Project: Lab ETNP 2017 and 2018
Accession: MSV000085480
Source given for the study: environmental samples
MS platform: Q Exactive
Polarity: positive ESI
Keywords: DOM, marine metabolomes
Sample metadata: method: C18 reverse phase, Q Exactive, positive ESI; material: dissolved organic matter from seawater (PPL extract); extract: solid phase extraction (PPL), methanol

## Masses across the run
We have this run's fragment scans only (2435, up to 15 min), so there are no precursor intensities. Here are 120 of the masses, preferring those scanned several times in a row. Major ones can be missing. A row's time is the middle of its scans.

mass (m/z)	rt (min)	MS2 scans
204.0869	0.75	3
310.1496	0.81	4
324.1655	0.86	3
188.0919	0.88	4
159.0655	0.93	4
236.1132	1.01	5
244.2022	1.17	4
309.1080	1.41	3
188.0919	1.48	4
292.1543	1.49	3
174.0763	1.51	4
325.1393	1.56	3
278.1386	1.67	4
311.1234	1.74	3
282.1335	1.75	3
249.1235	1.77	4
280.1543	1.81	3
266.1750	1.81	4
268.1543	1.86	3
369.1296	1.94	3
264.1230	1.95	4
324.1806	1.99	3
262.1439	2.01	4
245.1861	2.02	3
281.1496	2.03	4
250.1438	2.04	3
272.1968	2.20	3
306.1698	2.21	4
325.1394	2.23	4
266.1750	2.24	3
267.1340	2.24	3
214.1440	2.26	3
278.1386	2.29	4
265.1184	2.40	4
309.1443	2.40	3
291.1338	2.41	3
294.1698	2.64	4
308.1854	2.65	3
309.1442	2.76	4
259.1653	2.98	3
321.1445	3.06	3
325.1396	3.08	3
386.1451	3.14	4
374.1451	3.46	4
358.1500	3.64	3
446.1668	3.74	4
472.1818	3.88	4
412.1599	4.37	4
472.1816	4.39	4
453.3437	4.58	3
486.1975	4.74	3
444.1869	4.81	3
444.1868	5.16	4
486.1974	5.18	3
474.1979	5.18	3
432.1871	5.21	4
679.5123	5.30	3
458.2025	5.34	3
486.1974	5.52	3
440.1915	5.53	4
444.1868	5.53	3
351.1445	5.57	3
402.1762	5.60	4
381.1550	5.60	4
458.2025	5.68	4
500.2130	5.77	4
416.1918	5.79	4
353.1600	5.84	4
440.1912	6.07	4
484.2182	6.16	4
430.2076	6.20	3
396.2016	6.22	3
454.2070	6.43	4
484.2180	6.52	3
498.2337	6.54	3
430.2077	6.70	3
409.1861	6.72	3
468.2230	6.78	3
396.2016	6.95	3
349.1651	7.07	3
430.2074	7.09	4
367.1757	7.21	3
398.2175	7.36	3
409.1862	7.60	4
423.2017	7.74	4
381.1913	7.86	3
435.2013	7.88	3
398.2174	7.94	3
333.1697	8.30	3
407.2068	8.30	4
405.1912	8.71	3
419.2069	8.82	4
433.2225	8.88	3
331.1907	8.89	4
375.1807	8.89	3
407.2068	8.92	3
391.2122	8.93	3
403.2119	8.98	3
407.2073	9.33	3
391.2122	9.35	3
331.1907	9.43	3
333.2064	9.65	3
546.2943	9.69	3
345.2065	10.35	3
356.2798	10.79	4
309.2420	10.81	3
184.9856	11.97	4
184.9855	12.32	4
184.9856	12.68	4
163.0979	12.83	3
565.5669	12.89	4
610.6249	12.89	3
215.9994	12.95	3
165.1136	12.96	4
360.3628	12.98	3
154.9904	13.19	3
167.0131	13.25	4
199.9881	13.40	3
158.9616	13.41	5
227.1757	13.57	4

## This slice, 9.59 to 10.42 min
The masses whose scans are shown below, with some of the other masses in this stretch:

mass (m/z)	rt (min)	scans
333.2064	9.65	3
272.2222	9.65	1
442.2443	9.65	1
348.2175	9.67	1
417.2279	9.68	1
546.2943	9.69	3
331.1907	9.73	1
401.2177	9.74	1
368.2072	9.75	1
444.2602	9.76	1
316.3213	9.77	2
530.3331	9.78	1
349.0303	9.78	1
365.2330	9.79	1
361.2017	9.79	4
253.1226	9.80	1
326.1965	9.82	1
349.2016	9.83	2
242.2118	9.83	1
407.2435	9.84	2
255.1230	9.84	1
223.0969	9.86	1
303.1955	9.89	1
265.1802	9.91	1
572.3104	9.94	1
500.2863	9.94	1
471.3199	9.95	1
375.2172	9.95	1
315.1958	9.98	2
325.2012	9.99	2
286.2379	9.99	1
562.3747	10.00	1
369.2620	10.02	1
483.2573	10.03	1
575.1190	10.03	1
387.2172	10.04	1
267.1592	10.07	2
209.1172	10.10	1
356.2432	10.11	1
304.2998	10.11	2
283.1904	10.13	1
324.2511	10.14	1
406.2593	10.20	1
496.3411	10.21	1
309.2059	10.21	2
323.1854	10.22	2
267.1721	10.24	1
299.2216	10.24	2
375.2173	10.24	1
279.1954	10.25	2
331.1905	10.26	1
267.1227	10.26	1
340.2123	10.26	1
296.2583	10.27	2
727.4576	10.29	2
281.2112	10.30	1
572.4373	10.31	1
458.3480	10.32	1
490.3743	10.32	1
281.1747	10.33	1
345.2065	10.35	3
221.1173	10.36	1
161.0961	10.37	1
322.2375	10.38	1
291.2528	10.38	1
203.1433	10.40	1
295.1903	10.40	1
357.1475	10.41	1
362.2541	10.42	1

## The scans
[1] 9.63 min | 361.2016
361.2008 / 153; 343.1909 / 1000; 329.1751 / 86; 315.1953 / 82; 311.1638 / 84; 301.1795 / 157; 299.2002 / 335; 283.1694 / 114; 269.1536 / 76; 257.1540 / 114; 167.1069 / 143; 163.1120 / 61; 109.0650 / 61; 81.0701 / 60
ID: The ion is C21H29O5+. (p = 1.00).
Peak formulas, by exact mass: m/z 81.0701 C6H9+; m/z 109.0650 C7H9O+; m/z 163.1120 C11H15O+; m/z 167.1069 C10H15O2+; m/z 257.1540 C17H21O2+; m/z 269.1536 C18H21O2+; m/z 283.1694 C19H23O2+; m/z 299.2002 C20H27O2+; m/z 301.1795 C19H25O3+; m/z 311.1638 C20H23O3+; m/z 315.1953 C20H27O3+; m/z 329.1751 C20H25O4+; m/z 343.1909 C21H27O4+; m/z 361.2008 C21H29O5+ precursor

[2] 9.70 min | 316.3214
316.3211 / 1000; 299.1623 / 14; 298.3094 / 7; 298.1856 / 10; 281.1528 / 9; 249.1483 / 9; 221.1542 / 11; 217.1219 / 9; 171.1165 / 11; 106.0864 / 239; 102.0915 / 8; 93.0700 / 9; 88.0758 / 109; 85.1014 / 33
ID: The ion is C19H42NO2+. (p = 1.00).
Peak formulas, by exact mass: m/z 85.1014 C6H13+; m/z 316.3211 C19H42NO2+ precursor

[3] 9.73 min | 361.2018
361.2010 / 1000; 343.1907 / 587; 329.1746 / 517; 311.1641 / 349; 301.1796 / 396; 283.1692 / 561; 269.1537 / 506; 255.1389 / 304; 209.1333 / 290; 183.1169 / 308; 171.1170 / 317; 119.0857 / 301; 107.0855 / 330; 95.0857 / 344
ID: The ion is C21H29O5+. (p = 1.00).
Peak formulas, by exact mass: m/z 95.0857 C7H11+; m/z 107.0855 C8H11+; m/z 119.0857 C9H11+; m/z 171.1170 C13H15+; m/z 183.1169 C14H15+; m/z 209.1333 C16H17+; m/z 255.1389 C17H19O2+; m/z 269.1537 C18H21O2+; m/z 283.1692 C19H23O2+; m/z 301.1796 C19H25O3+; m/z 311.1641 C20H23O3+; m/z 329.1746 C20H25O4+; m/z 343.1907 C21H27O4+; m/z 361.2010 C21H29O5+ precursor

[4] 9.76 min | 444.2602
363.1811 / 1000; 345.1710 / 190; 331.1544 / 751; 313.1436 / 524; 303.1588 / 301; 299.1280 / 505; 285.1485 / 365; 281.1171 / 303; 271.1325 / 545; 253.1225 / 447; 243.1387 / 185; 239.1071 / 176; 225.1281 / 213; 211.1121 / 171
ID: Tentative composition C22H38NO8+. Another ion of the same compound would help confirm this. (p = 0.61).
Peak formulas, by exact mass: m/z 211.1121 C15H15O+; m/z 225.1281 C16H17O+; m/z 239.1071 C16H15O2+; m/z 243.1387 C16H19O2+; m/z 313.1436 C19H21O4+; m/z 331.1544 C19H23O5+; m/z 345.1710 C20H25O5+; m/z 363.1811 C20H27O6+

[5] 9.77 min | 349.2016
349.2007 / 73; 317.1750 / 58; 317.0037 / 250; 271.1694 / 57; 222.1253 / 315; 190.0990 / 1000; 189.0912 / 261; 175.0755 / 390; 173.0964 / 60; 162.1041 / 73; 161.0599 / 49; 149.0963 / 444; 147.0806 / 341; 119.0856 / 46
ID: The ion is C20H29O5+. (p = 0.99).
Peak formulas, by exact mass: m/z 119.0856 C9H11+; m/z 147.0806 C10H11O+; m/z 149.0963 C10H13O+; m/z 161.0599 C10H9O2+; m/z 173.0964 C12H13O+; m/z 175.0755 C11H11O2+; m/z 189.0912 C12H13O2+; m/z 190.0990 C12H14O2+•; m/z 222.1253 C13H18O3+•; m/z 271.1694 C18H23O2+; m/z 317.1750 C19H25O4+; m/z 349.2007 C20H29O5+ precursor

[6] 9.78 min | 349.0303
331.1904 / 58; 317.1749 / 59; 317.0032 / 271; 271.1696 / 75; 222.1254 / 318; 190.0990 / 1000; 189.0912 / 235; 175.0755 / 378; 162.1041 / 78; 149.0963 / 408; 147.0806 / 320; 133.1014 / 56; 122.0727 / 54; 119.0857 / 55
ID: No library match. Formula: undetermined. Precursor loses CH4O to 317.0032. Low-mass fragments fit 133.1014 C10H13+, 119.0857 C9H11+.

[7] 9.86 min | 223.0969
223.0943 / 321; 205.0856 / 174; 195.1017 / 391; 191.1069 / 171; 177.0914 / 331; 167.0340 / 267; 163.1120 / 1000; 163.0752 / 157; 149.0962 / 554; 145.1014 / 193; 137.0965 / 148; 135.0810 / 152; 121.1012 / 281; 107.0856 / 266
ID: The ion is C12H15O4+. (p = 1.00).
Peak formulas, by exact mass: m/z 107.0856 C8H11+; m/z 121.1012 C9H13+; m/z 135.0810 C9H11O+; m/z 137.0965 C9H13O+; m/z 145.1014 C11H13+; m/z 149.0962 C10H13O+; m/z 163.0752 C10H11O2+; m/z 167.0340 C8H7O4+; m/z 177.0914 C11H13O2+; m/z 195.1017 C11H15O3+; m/z 205.0856 C12H13O3+; m/z 223.0943 C12H15O4+ precursor

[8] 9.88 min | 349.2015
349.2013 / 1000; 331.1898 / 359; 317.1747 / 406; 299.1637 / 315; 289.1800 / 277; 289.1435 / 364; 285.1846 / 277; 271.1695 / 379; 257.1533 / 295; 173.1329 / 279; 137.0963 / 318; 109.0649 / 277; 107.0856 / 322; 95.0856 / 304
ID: The ion is C20H29O5+. (p = 1.00).
Peak formulas, by exact mass: m/z 95.0856 C7H11+; m/z 107.0856 C8H11+; m/z 109.0649 C7H9O+; m/z 137.0963 C9H13O+; m/z 173.1329 C13H17+; m/z 257.1533 C17H21O2+; m/z 271.1695 C18H23O2+; m/z 285.1846 C19H25O2+; m/z 289.1435 C17H21O4+; m/z 289.1800 C18H25O3+; m/z 299.1637 C19H23O3+; m/z 317.1747 C19H25O4+; m/z 331.1898 C20H27O4+; m/z 349.2013 C20H29O5+ precursor

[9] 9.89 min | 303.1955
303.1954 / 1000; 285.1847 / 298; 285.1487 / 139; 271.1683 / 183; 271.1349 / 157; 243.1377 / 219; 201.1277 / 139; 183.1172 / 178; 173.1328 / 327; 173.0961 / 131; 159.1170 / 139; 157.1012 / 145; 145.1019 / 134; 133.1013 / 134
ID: The ion is C19H27O3+. (p = 1.00).
Peak formulas, by exact mass: m/z 133.1013 C10H13+; m/z 145.1019 C11H13+; m/z 157.1012 C12H13+; m/z 159.1170 C12H15+; m/z 173.0961 C12H13O+; m/z 173.1328 C13H17+; m/z 183.1172 C14H15+; m/z 201.1277 C14H17O+; m/z 243.1377 C16H19O2+; m/z 271.1683 C18H23O2+; m/z 285.1847 C19H25O2+; m/z 303.1954 C19H27O3+ precursor

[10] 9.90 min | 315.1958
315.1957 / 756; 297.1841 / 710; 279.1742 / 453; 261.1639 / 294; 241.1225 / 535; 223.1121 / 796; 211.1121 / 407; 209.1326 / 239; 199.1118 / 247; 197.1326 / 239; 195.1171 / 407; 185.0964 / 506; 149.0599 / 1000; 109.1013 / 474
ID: The ion is C20H27O3+. (p = 1.00).
Peak formulas, by exact mass: m/z 109.1013 C8H13+; m/z 149.0599 C9H9O2+; m/z 185.0964 C13H13O+; m/z 195.1171 C15H15+; m/z 197.1326 C15H17+; m/z 199.1118 C14H15O+; m/z 209.1326 C16H17+; m/z 211.1121 C15H15O+; m/z 241.1225 C16H17O2+; m/z 261.1639 C20H21+; m/z 279.1742 C20H23O+; m/z 297.1841 C20H25O2+; m/z 315.1957 C20H27O3+ precursor

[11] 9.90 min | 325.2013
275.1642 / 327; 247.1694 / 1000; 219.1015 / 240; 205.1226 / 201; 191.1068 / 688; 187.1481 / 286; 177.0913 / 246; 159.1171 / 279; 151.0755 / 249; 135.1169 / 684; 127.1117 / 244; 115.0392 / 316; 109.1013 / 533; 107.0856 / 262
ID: The ion is C18H29O5+. (p = 0.99).
Peak formulas, by exact mass: m/z 107.0856 C8H11+; m/z 109.1013 C8H13+; m/z 115.0392 C5H7O3+; m/z 127.1117 C8H15O+; m/z 135.1169 C10H15+; m/z 151.0755 C9H11O2+; m/z 159.1171 C12H15+; m/z 177.0913 C11H13O2+; m/z 187.1481 C14H19+; m/z 191.1068 C12H15O2+; m/z 205.1226 C13H17O2+; m/z 247.1694 C16H23O2+; m/z 275.1642 C17H23O3+

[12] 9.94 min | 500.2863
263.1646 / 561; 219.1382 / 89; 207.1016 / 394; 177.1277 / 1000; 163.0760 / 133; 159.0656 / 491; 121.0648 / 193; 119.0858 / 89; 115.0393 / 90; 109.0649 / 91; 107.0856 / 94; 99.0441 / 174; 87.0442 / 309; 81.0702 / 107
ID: Likely formula C25H38O9 ([M+NH4]+, ion C25H42NO9+). (p = 0.93).
Peak formulas, by exact mass: m/z 81.0702 C6H9+; m/z 87.0442 C4H7O2+; m/z 99.0441 C5H7O2+; m/z 107.0856 C8H11+; m/z 109.0649 C7H9O+; m/z 115.0393 C5H7O3+; m/z 119.0858 C9H11+; m/z 121.0648 C8H9O+; m/z 159.0656 C7H11O4+; m/z 163.0760 C10H11O2+; m/z 177.1277 C12H17O+; m/z 207.1016 C12H15O3+; m/z 219.1382 C14H19O2+; m/z 263.1646 C16H23O3+

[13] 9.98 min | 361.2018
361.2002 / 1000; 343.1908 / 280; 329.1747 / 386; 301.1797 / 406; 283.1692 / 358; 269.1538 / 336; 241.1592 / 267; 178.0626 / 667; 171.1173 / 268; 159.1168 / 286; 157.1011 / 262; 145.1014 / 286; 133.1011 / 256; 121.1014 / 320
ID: The ion is C21H29O5+. (p = 1.00).
Peak formulas, by exact mass: m/z 121.1014 C9H13+; m/z 133.1011 C10H13+; m/z 145.1014 C11H13+; m/z 157.1011 C12H13+; m/z 159.1168 C12H15+; m/z 171.1173 C13H15+; m/z 178.0626 C10H10O3+•; m/z 241.1592 C17H21O+; m/z 269.1538 C18H21O2+; m/z 283.1692 C19H23O2+; m/z 301.1797 C19H25O3+; m/z 329.1747 C20H25O4+; m/z 343.1908 C21H27O4+; m/z 361.2002 C21H29O5+ precursor

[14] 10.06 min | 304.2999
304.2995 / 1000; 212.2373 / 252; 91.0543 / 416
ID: [M]+ of C21H38N: Benzododecinium, CCCCCCCCCCCC[N+](C)(C)Cc1ccccc1, or an isomer much like it. (p = 0.97). Class: Benzene and substituted derivatives.
Peak formulas, by exact mass: m/z 91.0543 C7H7+; m/z 212.2373 C14H30N+; m/z 304.2995 C21H38N+ precursor

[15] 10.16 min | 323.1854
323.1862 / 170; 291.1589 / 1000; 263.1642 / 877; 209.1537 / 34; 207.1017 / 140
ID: The ion is C18H27O5+. (p = 1.00).
Peak formulas, by exact mass: m/z 207.1017 C12H15O3+; m/z 263.1642 C16H23O3+; m/z 291.1589 C17H23O4+; m/z 323.1862 C18H27O5+ precursor

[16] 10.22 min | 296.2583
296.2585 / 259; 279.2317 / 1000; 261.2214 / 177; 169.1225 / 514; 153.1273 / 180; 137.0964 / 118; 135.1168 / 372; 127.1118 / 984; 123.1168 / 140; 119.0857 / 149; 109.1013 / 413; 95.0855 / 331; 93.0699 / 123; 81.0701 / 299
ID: The ion is C18H34NO2+. (p = 0.98).
Peak formulas, by exact mass: m/z 81.0701 C6H9+; m/z 93.0699 C7H9+; m/z 95.0855 C7H11+; m/z 109.1013 C8H13+; m/z 119.0857 C9H11+; m/z 123.1168 C9H15+; m/z 127.1118 C8H15O+; m/z 135.1168 C10H15+; m/z 137.0964 C9H13O+; m/z 153.1273 C10H17O+; m/z 169.1225 C10H17O2+; m/z 261.2214 C18H29O+; m/z 279.2317 C18H31O2+; m/z 296.2585 C18H34NO2+ precursor

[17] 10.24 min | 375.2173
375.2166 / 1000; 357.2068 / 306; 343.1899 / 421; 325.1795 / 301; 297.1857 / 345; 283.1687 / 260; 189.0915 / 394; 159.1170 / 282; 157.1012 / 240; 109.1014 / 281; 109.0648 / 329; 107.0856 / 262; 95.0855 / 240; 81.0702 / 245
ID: The ion is C22H31O5+. (p = 1.00).
Peak formulas, by exact mass: m/z 81.0702 C6H9+; m/z 95.0855 C7H11+; m/z 107.0856 C8H11+; m/z 109.0648 C7H9O+; m/z 109.1014 C8H13+; m/z 157.1012 C12H13+; m/z 159.1170 C12H15+; m/z 189.0915 C12H13O2+; m/z 283.1687 C19H23O2+; m/z 297.1857 C20H25O2+; m/z 325.1795 C21H25O3+; m/z 343.1899 C21H27O4+; m/z 357.2068 C22H29O4+; m/z 375.2166 C22H31O5+ precursor

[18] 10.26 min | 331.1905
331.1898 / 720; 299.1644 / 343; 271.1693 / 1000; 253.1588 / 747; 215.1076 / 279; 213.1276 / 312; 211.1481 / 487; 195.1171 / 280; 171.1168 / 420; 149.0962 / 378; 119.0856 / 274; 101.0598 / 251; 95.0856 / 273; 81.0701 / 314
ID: The ion is C20H27O4+. A better scan would help confirm this. (p = 0.98).
Peak formulas, by exact mass: m/z 81.0701 C6H9+; m/z 95.0856 C7H11+; m/z 101.0598 C5H9O2+; m/z 119.0856 C9H11+; m/z 149.0962 C10H13O+; m/z 171.1168 C13H15+; m/z 195.1171 C15H15+; m/z 211.1481 C16H19+; m/z 213.1276 C15H17O+; m/z 215.1076 C14H15O2+; m/z 253.1588 C18H21O+; m/z 271.1693 C18H23O2+; m/z 299.1644 C19H23O3+; m/z 331.1898 C20H27O4+ precursor

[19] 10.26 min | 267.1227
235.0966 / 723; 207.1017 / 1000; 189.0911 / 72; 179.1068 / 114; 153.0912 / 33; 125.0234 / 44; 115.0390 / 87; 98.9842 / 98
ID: Likely formula C14H18O5 ([M+H]+, ion C14H19O5+). (p = 0.87).
Peak formulas, by exact mass: m/z 115.0390 C5H7O3+; m/z 125.0234 C6H5O3+; m/z 179.1068 C11H15O2+; m/z 189.0911 C12H13O2+; m/z 207.1017 C12H15O3+; m/z 235.0966 C13H15O4+

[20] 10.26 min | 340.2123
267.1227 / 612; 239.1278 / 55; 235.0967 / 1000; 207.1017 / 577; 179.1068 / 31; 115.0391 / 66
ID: Tentative composition C18H30NO5+. (p = 0.51).
Peak formulas, by exact mass: m/z 115.0391 C5H7O3+; m/z 207.1017 C12H15O3+; m/z 239.1278 C13H19O4+; m/z 267.1227 C14H19O5+

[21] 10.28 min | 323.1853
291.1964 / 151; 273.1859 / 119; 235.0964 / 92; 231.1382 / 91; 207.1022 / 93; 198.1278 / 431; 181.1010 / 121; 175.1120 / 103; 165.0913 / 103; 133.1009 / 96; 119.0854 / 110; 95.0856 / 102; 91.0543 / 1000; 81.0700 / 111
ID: Tentative composition C18H27O5+. (p = 0.61).
Peak formulas, by exact mass: m/z 81.0700 C6H9+; m/z 91.0543 C7H7+; m/z 95.0856 C7H11+; m/z 119.0854 C9H11+; m/z 133.1009 C10H13+; m/z 165.0913 C10H13O2+; m/z 175.1120 C12H15O+; m/z 207.1022 C12H15O3+; m/z 231.1382 C15H19O2+; m/z 235.0964 C13H15O4+

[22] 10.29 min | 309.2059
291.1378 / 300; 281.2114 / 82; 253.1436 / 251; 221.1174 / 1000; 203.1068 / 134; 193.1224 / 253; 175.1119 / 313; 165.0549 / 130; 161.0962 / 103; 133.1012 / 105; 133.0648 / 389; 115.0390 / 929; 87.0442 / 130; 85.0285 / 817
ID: The ion is C18H29O4+. (p = 1.00).
Peak formulas, by exact mass: m/z 85.0285 C4H5O2+; m/z 87.0442 C4H7O2+; m/z 115.0390 C5H7O3+; m/z 133.0648 C9H9O+; m/z 133.1012 C10H13+; m/z 161.0962 C11H13O+; m/z 165.0549 C9H9O3+; m/z 175.1119 C12H15O+; m/z 193.1224 C12H17O2+; m/z 221.1174 C13H17O3+; m/z 253.1436 C14H21O4+; m/z 281.2114 C17H29O3+

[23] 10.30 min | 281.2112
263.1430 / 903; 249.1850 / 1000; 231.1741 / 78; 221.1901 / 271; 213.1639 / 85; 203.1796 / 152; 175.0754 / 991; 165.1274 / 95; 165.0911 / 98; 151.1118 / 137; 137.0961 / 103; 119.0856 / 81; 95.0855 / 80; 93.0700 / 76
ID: Tentative composition C17H29O3+.

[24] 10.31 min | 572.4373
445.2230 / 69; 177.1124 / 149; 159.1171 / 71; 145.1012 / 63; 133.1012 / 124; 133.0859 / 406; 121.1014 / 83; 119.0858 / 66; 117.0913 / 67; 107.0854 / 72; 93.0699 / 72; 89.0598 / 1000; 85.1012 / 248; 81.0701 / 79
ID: Likely formula C28H58O10 ([M+NH4]+, ion C28H62NO10+). A better scan would help confirm this. (p = 0.90).
Peak formulas, by exact mass: m/z 81.0701 C6H9+; m/z 85.1012 C6H13+; m/z 89.0598 C4H9O2+; m/z 93.0699 C7H9+; m/z 107.0854 C8H11+; m/z 117.0913 C6H13O2+; m/z 119.0858 C9H11+; m/z 121.1014 C9H13+; m/z 133.0859 C6H13O3+; m/z 133.1012 C10H13+; m/z 145.1012 C11H13+; m/z 159.1171 C12H15+; m/z 177.1124 C8H17O4+
Possible structures for C28H58O10 [M+NH4]+ (probability): 0.43 CCCCCCCCCCOCCOCCOCCOCCOCCOCCOCCOCCOCCO; 0.05 CC(C)CCCCCCCOCCOCCOCCOCCOCCOCCOCCOCCOCCO; 0.52 something else

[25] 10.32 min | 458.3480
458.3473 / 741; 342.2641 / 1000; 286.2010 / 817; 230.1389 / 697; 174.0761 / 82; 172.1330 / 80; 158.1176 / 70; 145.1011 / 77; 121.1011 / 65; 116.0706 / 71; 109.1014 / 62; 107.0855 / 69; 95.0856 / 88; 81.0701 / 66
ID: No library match. Ranked ion formulas (unconfirmed): C25H48NO6+ 0.86. Assuming C25H48NO6+: assigned product ions: 342.2641 C19H36NO4+, 286.2010 C15H28NO4+, 230.1389 C11H20NO4+, 174.0761 C7H12NO4+, 172.1330 C9H18NO2+, 158.1176 C8H16NO2+, 145.1011 C11H13+, 121.1011 C9H13+, 116.0706 C5H10NO2+, 109.1014 C8H13+, 107.0855 C8H11+, 95.0856 C7H11+, 81.0701 C6H9+.

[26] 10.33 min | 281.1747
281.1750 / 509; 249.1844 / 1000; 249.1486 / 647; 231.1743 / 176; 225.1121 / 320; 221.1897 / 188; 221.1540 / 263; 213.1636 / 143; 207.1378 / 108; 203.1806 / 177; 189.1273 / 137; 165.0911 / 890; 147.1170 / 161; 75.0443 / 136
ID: Likely formula C16H24O4 ([M+H]+, ion C16H25O4+). (p = 0.89).
Peak formulas, by exact mass: m/z 75.0443 C3H7O2+; m/z 147.1170 C11H15+; m/z 165.0911 C10H13O2+; m/z 189.1273 C13H17O+; m/z 207.1378 C13H19O2+; m/z 221.1540 C14H21O2+; m/z 225.1121 C12H17O4+; m/z 249.1486 C15H21O3+; m/z 281.1750 C16H25O4+ precursor

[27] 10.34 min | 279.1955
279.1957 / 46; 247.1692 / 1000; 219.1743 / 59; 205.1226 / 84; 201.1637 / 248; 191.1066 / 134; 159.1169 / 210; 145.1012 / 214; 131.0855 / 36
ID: The ion is C17H27O3+. (p = 1.00).
Peak formulas, by exact mass: m/z 145.1012 C11H13+; m/z 159.1169 C12H15+; m/z 191.1066 C12H15O2+; m/z 201.1637 C15H21+; m/z 205.1226 C13H17O2+; m/z 219.1743 C15H23O+; m/z 247.1692 C16H23O2+; m/z 279.1957 C17H27O3+ precursor

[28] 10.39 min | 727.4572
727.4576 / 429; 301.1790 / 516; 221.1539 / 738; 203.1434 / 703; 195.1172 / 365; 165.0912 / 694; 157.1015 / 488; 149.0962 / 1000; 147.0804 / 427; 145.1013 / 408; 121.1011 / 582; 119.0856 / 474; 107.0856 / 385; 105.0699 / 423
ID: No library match. Ranked ion formulas (unconfirmed): C46H63O7+ 0.56; C39H68O10P+ 0.11. Top candidate: [M+H]+ of C46H62O7. Assuming C46H63O7+: fragment formulas: 301.1790 C19H25O3+, 221.1539 C14H21O2+, 203.1434 C14H19O+, 195.1172 C15H15+, 165.0912 C10H13O2+, 157.1015 C12H13+, 149.0962 C10H13O+, 147.0804 C10H11O+, 145.1013 C11H13+, 121.1011 C9H13+, 119.0856 C9H11+, 107.0856 C8H11+, 105.0699 C8H9+.

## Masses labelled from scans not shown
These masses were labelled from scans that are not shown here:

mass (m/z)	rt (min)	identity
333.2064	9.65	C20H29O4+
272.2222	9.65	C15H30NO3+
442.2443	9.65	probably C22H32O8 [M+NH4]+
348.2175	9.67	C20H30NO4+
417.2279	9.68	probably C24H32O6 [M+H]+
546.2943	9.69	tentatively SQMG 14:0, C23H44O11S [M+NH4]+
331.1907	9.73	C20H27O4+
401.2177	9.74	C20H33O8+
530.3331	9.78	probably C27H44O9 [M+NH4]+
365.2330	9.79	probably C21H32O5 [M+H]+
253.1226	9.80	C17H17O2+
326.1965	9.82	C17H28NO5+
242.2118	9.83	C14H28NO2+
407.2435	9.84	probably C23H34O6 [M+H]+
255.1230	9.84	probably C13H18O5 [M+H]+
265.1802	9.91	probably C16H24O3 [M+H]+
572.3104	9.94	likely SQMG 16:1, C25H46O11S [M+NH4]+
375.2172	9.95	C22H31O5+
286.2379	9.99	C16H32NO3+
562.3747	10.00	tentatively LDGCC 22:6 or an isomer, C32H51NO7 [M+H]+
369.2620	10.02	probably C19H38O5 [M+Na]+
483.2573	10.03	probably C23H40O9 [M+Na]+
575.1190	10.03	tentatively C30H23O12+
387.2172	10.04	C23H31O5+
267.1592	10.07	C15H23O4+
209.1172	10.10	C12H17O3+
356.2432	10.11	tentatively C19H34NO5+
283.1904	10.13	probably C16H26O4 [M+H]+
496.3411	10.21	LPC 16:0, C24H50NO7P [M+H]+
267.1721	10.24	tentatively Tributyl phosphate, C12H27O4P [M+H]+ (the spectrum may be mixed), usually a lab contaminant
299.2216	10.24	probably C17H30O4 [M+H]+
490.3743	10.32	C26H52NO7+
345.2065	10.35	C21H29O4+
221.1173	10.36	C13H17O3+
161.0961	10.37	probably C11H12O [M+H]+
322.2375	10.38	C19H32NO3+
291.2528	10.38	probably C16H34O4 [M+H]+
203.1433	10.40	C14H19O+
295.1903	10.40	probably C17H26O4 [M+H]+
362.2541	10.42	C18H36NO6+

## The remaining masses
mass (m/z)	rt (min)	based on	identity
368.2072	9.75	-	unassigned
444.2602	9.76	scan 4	tentatively C22H38NO8+
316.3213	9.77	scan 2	C19H42NO2+
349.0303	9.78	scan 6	unassigned
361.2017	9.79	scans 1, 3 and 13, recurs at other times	C21H29O5+ (perhaps background, or a peak's tail)
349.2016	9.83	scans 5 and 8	C20H29O5+
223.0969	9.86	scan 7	C12H15O4+
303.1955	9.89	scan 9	C19H27O3+
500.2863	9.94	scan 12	probably C25H38O9 [M+NH4]+
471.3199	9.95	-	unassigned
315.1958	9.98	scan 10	C20H27O3+
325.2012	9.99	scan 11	C18H29O5+
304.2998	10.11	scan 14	Benzododecinium or an isomer, C21H38N [M]+, usually a lab contaminant
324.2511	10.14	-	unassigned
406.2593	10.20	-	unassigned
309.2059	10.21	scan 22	C18H29O4+
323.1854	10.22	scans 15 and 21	C18H27O5+
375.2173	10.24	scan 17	C22H31O5+
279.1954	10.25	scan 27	C17H27O3+
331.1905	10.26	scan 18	probably C20H27O4+
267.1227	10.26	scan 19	probably C14H18O5 [M+H]+
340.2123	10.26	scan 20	tentatively C18H30NO5+
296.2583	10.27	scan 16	C18H34NO2+
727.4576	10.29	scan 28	unassigned
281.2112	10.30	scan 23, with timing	probably [M+H-H2O]+ of the molecule that gives 299.2216 (C17H30O4)
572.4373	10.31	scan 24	probably C28H58O10 [M+NH4]+
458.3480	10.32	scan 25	unassigned
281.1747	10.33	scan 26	probably C16H24O4 [M+H]+
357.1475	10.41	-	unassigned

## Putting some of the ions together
- At 10.24 min, 2 masses probably come from one molecule, C17H30O4: 299.2216 [M+H]+ and 281.2112 [M+H-H2O]+.